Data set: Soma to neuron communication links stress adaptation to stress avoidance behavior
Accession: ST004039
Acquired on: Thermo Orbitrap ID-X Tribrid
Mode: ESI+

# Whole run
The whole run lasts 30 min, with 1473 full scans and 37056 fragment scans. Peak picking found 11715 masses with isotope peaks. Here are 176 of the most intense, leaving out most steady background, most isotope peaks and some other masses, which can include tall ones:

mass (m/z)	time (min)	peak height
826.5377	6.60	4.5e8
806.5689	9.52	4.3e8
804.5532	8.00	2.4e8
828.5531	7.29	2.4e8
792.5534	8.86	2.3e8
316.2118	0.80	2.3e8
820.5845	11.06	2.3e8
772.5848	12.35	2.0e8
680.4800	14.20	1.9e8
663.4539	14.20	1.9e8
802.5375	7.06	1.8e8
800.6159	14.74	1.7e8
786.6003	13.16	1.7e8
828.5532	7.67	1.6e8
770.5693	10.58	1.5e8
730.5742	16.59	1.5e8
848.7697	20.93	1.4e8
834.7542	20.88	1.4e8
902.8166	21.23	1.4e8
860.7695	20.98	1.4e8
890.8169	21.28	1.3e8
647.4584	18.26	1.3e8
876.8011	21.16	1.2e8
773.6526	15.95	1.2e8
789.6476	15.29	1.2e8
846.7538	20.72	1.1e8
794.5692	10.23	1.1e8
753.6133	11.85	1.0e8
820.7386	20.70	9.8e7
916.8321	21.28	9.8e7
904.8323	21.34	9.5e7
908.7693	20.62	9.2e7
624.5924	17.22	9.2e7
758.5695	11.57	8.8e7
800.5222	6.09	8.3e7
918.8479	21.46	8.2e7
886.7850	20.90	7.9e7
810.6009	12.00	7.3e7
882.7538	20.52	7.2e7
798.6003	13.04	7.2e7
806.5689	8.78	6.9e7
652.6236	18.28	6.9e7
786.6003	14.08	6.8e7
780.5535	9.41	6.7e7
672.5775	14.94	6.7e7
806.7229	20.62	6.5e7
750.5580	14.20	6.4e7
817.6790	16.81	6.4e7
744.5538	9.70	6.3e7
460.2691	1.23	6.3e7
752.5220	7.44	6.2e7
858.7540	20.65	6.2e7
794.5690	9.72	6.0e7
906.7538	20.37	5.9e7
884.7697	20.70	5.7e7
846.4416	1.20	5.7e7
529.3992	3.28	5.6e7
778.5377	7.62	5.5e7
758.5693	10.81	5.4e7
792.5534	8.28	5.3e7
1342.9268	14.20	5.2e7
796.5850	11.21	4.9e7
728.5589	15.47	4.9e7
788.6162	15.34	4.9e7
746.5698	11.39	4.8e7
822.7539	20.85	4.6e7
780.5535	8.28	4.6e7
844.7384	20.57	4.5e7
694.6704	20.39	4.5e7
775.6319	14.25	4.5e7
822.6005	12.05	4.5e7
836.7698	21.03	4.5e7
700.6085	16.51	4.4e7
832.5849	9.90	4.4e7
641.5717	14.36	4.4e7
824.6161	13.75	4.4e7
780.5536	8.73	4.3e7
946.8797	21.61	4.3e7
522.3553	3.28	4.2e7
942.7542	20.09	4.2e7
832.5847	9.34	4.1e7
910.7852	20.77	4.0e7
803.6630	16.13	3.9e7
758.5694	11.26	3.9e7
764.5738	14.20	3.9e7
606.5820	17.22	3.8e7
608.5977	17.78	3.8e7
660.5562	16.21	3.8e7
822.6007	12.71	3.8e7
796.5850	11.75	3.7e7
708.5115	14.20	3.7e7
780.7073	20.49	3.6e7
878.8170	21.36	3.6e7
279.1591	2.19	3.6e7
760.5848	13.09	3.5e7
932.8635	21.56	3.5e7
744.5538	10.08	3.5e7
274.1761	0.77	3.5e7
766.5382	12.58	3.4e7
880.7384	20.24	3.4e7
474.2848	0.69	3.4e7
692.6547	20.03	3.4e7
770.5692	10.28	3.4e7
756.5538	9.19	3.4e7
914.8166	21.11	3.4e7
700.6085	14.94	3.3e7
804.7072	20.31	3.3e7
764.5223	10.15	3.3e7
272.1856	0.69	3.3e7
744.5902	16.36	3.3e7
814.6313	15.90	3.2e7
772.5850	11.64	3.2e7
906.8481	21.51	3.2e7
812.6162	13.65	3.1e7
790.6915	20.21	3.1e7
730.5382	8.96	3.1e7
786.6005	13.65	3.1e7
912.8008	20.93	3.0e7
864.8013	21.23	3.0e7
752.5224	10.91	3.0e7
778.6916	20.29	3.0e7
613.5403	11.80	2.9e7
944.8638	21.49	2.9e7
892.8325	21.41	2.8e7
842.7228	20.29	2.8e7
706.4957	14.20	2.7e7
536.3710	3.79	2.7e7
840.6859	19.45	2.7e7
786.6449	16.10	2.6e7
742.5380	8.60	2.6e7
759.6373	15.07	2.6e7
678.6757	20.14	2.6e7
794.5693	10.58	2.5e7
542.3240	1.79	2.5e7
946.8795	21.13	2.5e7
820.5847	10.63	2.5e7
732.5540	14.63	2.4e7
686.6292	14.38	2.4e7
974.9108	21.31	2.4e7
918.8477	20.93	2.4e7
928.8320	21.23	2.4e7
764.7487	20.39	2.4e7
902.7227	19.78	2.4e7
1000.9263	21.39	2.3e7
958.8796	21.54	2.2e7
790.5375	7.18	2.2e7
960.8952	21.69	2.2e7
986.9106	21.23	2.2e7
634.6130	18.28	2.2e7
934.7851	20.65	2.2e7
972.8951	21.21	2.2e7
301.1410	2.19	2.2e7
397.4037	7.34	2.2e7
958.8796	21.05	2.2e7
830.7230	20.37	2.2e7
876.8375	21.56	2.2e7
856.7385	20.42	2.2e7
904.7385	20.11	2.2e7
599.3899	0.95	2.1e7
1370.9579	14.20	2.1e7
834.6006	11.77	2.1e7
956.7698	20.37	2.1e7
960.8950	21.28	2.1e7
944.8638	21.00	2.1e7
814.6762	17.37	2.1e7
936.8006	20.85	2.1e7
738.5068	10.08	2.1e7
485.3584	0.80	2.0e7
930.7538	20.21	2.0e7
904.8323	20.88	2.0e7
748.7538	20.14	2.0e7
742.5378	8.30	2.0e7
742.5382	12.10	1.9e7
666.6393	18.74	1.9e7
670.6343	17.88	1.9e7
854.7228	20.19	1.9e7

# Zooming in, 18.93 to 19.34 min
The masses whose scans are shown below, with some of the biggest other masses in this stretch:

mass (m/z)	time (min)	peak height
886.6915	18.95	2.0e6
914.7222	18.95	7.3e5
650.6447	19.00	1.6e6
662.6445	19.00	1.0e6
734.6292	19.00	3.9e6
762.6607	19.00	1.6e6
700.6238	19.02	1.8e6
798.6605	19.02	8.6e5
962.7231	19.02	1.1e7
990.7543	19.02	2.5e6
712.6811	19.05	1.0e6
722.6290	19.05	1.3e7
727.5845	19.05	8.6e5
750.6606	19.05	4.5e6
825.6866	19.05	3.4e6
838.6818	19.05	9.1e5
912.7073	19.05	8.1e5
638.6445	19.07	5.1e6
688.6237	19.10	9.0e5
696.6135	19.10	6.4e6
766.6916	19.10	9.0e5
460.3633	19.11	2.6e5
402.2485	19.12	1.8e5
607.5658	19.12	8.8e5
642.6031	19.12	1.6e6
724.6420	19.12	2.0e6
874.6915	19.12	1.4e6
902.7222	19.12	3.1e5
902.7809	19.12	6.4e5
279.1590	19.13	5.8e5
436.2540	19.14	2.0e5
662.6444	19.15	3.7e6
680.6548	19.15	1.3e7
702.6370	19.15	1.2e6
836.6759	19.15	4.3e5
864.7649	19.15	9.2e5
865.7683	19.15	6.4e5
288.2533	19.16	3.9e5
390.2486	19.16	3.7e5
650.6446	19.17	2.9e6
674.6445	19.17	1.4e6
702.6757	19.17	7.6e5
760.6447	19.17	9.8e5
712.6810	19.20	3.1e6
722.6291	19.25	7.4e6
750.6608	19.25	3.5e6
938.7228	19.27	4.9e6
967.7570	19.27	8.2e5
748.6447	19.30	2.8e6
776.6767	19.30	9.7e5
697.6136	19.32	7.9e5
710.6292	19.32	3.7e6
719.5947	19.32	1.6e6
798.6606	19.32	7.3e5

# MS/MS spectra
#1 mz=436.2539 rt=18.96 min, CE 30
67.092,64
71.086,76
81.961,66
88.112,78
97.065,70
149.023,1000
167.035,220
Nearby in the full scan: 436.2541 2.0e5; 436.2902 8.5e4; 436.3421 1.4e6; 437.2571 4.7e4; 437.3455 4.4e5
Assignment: Low-mass fragments fit 88.112 C5H14N+, 71.086 C5H11+. No confident formula. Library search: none. The spectrum may be mixed.

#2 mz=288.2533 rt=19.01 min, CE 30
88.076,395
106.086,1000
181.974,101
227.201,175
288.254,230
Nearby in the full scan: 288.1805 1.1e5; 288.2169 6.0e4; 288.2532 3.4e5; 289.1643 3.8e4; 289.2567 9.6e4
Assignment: Lauryl diethanolamide, CCCCCCCCCCCC(=O)N(CCO)CCO or a close isomer (C16H33NO3, [M+H]+). Class: Fatty Acyls.
Structure candidates for C16H33NO3 [M+H]+, most likely first: Lauryl diethanolamide, CCCCCCCCCCCC(=O)N(CCO)CCO 16%; other 84%
Fragment ions: 288.254 precursor; 227.201 C14H27O2+ (C2H7NO lost); 106.086 C4H12NO2+; 88.076 C4H10NO+

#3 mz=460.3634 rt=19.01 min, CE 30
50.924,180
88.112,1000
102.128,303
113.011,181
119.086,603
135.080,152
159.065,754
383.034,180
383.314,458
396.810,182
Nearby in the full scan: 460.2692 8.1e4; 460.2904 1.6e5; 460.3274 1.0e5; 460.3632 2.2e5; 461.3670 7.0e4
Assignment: Ion formula C25H50NO6+; adduct and structure open.
Fragment ions: 159.065 C7H11O4+; 135.080 C9H11O+; 119.086 C9H11+

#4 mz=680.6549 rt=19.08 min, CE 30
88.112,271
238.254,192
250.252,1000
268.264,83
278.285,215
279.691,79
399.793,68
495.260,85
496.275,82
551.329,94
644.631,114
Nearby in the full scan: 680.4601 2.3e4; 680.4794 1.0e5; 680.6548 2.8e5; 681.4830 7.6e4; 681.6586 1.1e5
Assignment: C43H86NO4+; most likely C43H85NO4 as [M+H]+. No structure assigned.
Fragment ions: 250.252 C17H32N+; 88.112 C5H14N+

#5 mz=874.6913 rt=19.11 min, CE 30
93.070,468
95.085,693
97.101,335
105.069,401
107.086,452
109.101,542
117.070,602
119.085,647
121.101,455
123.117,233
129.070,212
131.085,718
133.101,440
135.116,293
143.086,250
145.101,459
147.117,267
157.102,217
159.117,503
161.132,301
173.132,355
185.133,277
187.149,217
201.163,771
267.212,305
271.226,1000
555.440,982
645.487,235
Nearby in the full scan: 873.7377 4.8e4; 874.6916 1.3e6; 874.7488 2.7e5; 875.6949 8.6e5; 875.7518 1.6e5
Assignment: Tentative composition C56H92NO6+.
Fragment ions: 645.487 C43H65O4+; 555.440 C36H59O4+; 271.226 C16H31O3+; 201.163 C15H21+; 173.132 C13H17+; 161.132 C12H17+; 159.117 C12H15+; 157.102 C12H13+; 147.117 C11H15+; 145.101 C11H13+; 143.086 C11H11+; 135.116 C10H15+; 133.101 C10H13+; 131.085 C10H11+; 129.070 C10H9+; 123.117 C9H15+; 121.101 C9H13+; 119.085 C9H11+; 117.070 C9H9+; 109.101 C8H13+; 107.086 C8H11+; 105.069 C8H9+; 97.101 C7H13+; 95.085 C7H11+; 93.070 C7H9+

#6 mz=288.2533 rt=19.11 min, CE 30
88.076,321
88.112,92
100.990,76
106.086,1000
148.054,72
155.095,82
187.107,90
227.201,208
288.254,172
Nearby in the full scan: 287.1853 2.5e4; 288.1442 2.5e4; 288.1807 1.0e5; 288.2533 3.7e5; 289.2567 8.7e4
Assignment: Lauryl diethanolamide, CCCCCCCCCCCC(=O)N(CCO)CCO or a close isomer (C16H33NO3, [M+H]+). Class: Fatty Acyls.
Structure candidates for C16H33NO3 [M+H]+, most likely first: Lauryl diethanolamide, CCCCCCCCCCCC(=O)N(CCO)CCO 16%; other 84%
Fragment ions: 288.254 precursor; 227.201 C14H27O2+ (C2H7NO lost); 106.086 C4H12NO2+; 88.112 C5H14N+; 88.076 C4H10NO+

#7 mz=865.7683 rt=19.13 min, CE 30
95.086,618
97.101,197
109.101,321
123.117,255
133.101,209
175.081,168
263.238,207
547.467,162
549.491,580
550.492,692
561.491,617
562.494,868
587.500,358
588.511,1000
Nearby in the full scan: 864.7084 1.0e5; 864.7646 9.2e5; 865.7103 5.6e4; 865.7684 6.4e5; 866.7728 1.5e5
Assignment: Low-mass fragments fit 133.101 C10H13+, 123.117 C9H15+, 97.101 C7H13+, 95.086 C7H11+. No confident formula. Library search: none.

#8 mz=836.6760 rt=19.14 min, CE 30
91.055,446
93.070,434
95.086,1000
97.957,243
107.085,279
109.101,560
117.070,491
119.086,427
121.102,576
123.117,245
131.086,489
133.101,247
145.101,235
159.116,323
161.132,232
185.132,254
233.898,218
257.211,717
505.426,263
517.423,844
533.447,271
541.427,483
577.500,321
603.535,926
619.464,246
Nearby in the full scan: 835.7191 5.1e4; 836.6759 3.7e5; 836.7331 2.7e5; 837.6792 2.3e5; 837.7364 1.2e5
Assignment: C53H90NO6+; most likely C53H86O6 as [M+NH4]+. No structure assigned. Class: Glycerolipids.
Fragment ions: 603.535 C39H71O4+; 517.423 C33H57O4+; 505.426 C32H57O4+; 257.211 C15H29O3+; 185.132 C14H17+; 161.132 C12H17+; 159.116 C12H15+; 145.101 C11H13+; 133.101 C10H13+; 131.086 C10H11+; 123.117 C9H15+; 121.102 C9H13+; 119.086 C9H11+; 117.070 C9H9+; 109.101 C8H13+; 107.085 C8H11+; 95.086 C7H11+; 93.070 C7H9+; 91.055 C7H7+

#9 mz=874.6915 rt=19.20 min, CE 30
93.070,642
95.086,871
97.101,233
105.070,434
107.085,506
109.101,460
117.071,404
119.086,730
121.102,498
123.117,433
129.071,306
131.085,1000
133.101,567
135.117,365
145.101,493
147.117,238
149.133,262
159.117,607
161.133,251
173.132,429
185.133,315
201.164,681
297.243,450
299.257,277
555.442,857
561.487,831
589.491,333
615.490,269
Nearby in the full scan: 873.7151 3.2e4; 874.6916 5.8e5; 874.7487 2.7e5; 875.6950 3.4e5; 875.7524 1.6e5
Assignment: Ion formula C56H92NO6+; adduct and structure open. Class: Glycerolipids.
Fragment ions: 561.487 C36H65O4+; 555.442 C39H57NO+•; 299.257 C18H35O3+; 297.243 C18H33O3+; 201.164 C15H21+; 185.133 C14H17+; 173.132 C13H17+; 161.133 C12H17+; 159.117 C12H15+; 149.133 C11H17+; 147.117 C11H15+; 145.101 C11H13+; 135.117 C10H15+; 133.101 C10H13+; 131.085 C10H11+; 129.071 C10H9+; 123.117 C9H15+; 121.102 C9H13+; 119.086 C9H11+; 117.071 C9H9+; 109.101 C8H13+; 107.085 C8H11+; 105.070 C8H9+; 97.101 C7H13+; 95.086 C7H11+; 93.070 C7H9+

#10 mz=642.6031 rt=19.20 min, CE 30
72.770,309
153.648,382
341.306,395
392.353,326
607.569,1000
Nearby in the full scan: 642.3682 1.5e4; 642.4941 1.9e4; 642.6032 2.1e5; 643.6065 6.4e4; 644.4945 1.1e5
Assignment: Tentative composition C39H80NO5+.

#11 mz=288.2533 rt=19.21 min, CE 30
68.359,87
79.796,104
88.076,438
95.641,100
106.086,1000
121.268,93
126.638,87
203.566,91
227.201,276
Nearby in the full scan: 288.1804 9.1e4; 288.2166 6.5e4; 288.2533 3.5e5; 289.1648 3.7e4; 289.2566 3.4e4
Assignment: Lauryl diethanolamide, CCCCCCCCCCCC(=O)N(CCO)CCO or a close isomer (C16H33NO3, [M+H]+). Class: Fatty Acyls.
Structure candidates for C16H33NO3 [M+H]+, most likely first: Lauryl diethanolamide, CCCCCCCCCCCC(=O)N(CCO)CCO 16%; other 84%
Fragment ions: 227.201 C14H27O2+ (C2H7NO lost); 106.086 C4H12NO2+; 88.076 C4H10NO+

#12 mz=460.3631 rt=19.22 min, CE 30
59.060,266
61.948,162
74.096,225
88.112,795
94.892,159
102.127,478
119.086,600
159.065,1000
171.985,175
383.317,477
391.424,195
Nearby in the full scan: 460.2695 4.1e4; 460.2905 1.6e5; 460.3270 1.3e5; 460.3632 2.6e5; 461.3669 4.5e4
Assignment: Ion formula C25H50NO6+; adduct and structure open.
Fragment ions: 159.065 C7H11O4+; 119.086 C9H11+

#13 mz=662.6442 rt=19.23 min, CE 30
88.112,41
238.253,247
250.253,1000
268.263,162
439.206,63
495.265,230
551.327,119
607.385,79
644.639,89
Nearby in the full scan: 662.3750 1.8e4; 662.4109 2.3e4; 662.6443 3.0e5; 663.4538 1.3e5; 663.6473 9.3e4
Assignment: Appears at about the same time as scan 4, and together they fit one molecule, C43H85NO4, as [M+H]+ there and [M+H-H2O]+ here. That would make the ion C43H84NO3+.
Fragment ions: 268.263 C17H34NO+; 250.253 C17H32N+; 238.253 C16H32N+; 88.112 C5H14N+

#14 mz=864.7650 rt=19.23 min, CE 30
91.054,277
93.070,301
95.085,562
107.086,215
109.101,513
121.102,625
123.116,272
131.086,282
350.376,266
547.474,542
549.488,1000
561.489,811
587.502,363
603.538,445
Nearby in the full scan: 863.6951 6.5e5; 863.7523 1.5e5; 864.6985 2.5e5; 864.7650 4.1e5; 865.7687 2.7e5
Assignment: Tentative composition C53H102NO7+.
Fragment ions: 549.488 C35H65O4+; 131.086 C10H11+; 123.116 C9H15+; 121.102 C9H13+; 109.101 C8H13+; 107.086 C8H11+; 95.085 C7H11+; 93.070 C7H9+; 91.054 C7H7+

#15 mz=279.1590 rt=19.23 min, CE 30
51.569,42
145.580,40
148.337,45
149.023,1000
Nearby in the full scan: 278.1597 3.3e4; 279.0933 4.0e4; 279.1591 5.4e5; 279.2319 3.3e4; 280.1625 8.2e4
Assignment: Ion formula C16H23O4+; adduct and structure open. A better scan would help confirm this.
Structure candidates for C16H22O4 [M+H]+, most likely first: Dibutyl phthalate, CCCCOC(=O)c1ccccc1C(=O)OCCCC 23%; Diisobutyl phthalate, CC(C)COC(=O)c1ccccc1C(=O)OCC(C)C 6%; Octyl hydrogen phthalate, CCCCCCCCOC(=O)c1ccccc1C(=O)O 5%; other 66%
Fragment ions: 149.023 C8H5O3+

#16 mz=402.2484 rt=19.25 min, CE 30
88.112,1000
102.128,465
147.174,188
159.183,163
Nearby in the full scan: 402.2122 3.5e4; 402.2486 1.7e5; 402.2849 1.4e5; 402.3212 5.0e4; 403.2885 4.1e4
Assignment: Tentative composition C20H36NO7+. This ion alone may not settle the call. The spectrum may be mixed.
Fragment ions: 102.128 C6H16N+; 88.112 C5H14N+

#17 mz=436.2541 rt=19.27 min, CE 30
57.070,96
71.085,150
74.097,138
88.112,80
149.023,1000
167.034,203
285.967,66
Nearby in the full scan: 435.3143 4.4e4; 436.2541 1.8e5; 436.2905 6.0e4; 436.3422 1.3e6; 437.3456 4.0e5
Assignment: Low-mass fragments fit 88.112 C5H14N+, 74.097 C4H12N+, 71.085 C5H11+, 57.070 C4H9+. No confident formula. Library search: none. The spectrum may be mixed.

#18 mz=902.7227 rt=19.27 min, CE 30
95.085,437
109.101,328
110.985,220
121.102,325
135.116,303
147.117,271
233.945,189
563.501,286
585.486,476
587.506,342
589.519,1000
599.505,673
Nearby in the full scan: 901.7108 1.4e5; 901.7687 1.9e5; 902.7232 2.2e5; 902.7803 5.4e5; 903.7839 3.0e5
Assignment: Tentative composition C58H96NO6+. A better scan would help confirm this. The spectrum may be mixed.
Fragment ions: 599.505 C42H65NO+•; 589.519 C38H69O4+; 587.506 C41H65NO+•; 585.486 C38H65O4+; 563.501 C36H67O4+; 147.117 C11H15+; 135.116 C10H15+; 121.102 C9H13+; 109.101 C8H13+; 95.085 C7H11+

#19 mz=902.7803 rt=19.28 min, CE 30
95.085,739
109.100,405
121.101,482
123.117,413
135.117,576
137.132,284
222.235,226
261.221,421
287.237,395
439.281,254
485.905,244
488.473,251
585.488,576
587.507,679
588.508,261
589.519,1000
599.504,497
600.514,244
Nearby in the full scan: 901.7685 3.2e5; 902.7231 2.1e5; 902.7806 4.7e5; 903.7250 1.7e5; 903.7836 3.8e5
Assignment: C56H104NO7+; most likely C56H100O7 as [M+NH4]+. No structure assigned.
Fragment ions: 599.504 C39H67O4+; 589.519 C38H69O4+; 585.488 C38H65O4+; 287.237 C20H31O+; 261.221 C18H29O+; 137.132 C10H17+; 135.117 C10H15+; 123.117 C9H15+; 121.101 C9H13+; 109.100 C8H13+; 95.085 C7H11+

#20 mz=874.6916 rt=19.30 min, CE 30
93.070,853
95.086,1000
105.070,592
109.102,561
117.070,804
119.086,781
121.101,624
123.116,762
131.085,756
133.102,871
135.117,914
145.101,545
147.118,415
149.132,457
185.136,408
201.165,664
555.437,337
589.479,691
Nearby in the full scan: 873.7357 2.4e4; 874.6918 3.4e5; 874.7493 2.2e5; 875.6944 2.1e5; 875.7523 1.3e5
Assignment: C56H92NO6+; most likely C56H88O6 as [M+NH4]+. No structure assigned.
Fragment ions: 149.132 C11H17+; 145.101 C11H13+; 135.117 C10H15+; 133.102 C10H13+; 131.085 C10H11+; 123.116 C9H15+; 121.101 C9H13+; 119.086 C9H11+; 117.070 C9H9+; 109.102 C8H13+; 105.070 C8H9+; 95.086 C7H11+; 93.070 C7H9+

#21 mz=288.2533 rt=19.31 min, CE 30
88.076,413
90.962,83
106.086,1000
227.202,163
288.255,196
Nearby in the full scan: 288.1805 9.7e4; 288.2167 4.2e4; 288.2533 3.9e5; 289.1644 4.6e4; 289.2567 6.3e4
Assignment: Lauryl diethanolamide, CCCCCCCCCCCC(=O)N(CCO)CCO or a close isomer (C16H33NO3, [M+H]+).
Structure candidates for C16H33NO3 [M+H]+, most likely first: Lauryl diethanolamide, CCCCCCCCCCCC(=O)N(CCO)CCO 16%; other 84%
Fragment ions: 288.255 precursor; 106.086 C4H12NO2+; 88.076 C4H10NO+

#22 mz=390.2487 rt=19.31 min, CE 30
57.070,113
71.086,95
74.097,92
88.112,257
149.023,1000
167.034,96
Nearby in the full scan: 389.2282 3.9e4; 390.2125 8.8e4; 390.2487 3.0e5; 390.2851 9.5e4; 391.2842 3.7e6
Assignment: Low-mass fragments fit 88.112 C5H14N+, 74.097 C4H12N+, 71.086 C5H11+, 57.070 C4H9+. No confident formula. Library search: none.

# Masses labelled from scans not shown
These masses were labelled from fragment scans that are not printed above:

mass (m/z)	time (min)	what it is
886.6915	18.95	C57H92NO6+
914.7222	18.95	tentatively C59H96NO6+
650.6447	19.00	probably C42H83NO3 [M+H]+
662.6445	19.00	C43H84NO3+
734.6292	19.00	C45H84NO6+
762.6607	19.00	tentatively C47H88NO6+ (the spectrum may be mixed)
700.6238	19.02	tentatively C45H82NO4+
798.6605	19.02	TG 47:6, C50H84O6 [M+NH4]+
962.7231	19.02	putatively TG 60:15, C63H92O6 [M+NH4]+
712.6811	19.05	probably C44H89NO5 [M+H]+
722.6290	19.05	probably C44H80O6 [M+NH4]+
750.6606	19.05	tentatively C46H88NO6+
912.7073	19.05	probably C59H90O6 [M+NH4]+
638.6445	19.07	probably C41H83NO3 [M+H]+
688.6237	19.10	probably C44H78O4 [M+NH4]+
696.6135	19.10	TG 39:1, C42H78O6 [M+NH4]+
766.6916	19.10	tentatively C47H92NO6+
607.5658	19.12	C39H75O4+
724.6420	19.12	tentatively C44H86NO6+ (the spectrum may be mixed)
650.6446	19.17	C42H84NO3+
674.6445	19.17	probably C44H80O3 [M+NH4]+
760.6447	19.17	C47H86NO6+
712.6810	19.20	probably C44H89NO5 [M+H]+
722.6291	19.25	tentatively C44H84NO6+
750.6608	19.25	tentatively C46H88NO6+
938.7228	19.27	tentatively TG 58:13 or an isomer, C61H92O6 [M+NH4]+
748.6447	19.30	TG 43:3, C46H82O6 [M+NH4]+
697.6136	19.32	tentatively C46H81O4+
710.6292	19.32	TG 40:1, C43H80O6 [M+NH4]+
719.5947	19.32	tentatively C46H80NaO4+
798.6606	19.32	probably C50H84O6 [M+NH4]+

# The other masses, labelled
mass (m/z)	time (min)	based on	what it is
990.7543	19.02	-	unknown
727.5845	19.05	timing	probably [M+Na]+ of the molecule that gives 722.6290 (C44H80O6)
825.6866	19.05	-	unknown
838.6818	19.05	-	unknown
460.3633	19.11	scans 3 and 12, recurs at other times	C25H50NO6+ (perhaps background, or a peak's tail)
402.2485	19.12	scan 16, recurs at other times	tentatively C20H36NO7+ (the spectrum may be mixed) (perhaps background, or a peak's tail)
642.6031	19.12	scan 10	tentatively C39H80NO5+
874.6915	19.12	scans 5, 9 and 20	probably C56H88O6 [M+NH4]+
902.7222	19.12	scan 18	tentatively C58H96NO6+ (the spectrum may be mixed)
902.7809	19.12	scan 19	probably C56H100O7 [M+NH4]+
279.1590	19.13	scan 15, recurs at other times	probably C16H23O4+ (perhaps background, or a peak's tail)
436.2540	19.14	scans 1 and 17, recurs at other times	unknown (perhaps background, or a peak's tail)
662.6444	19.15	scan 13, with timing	probably [M+H-H2O]+ of the molecule that gives 680.6548 (C43H85NO4)
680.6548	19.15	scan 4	probably C43H85NO4 [M+H]+
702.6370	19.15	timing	probably [M+Na]+ of the molecule that gives 680.6548 (C43H85NO4)
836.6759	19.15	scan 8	probably C53H86O6 [M+NH4]+
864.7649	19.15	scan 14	tentatively C53H102NO7+
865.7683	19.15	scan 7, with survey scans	probably an isotope peak of 864.7649
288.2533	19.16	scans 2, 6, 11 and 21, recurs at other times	Lauryl diethanolamide or an isomer, C16H33NO3 [M+H]+, usually a lab contaminant (perhaps background, or a peak's tail)
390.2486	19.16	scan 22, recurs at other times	unknown (perhaps background, or a peak's tail)
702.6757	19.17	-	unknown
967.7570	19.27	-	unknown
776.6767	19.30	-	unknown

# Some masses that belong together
- At 19.05 min, 2 masses probably come from one molecule, C44H80O6: 722.6290 [M+NH4]+ and 727.5845 [M+Na]+.
- At 19.15 min, 3 masses probably come from one molecule, C43H85NO4: 680.6548 [M+H]+, 702.6370 [M+Na]+ and 662.6444 [M+H-H2O]+.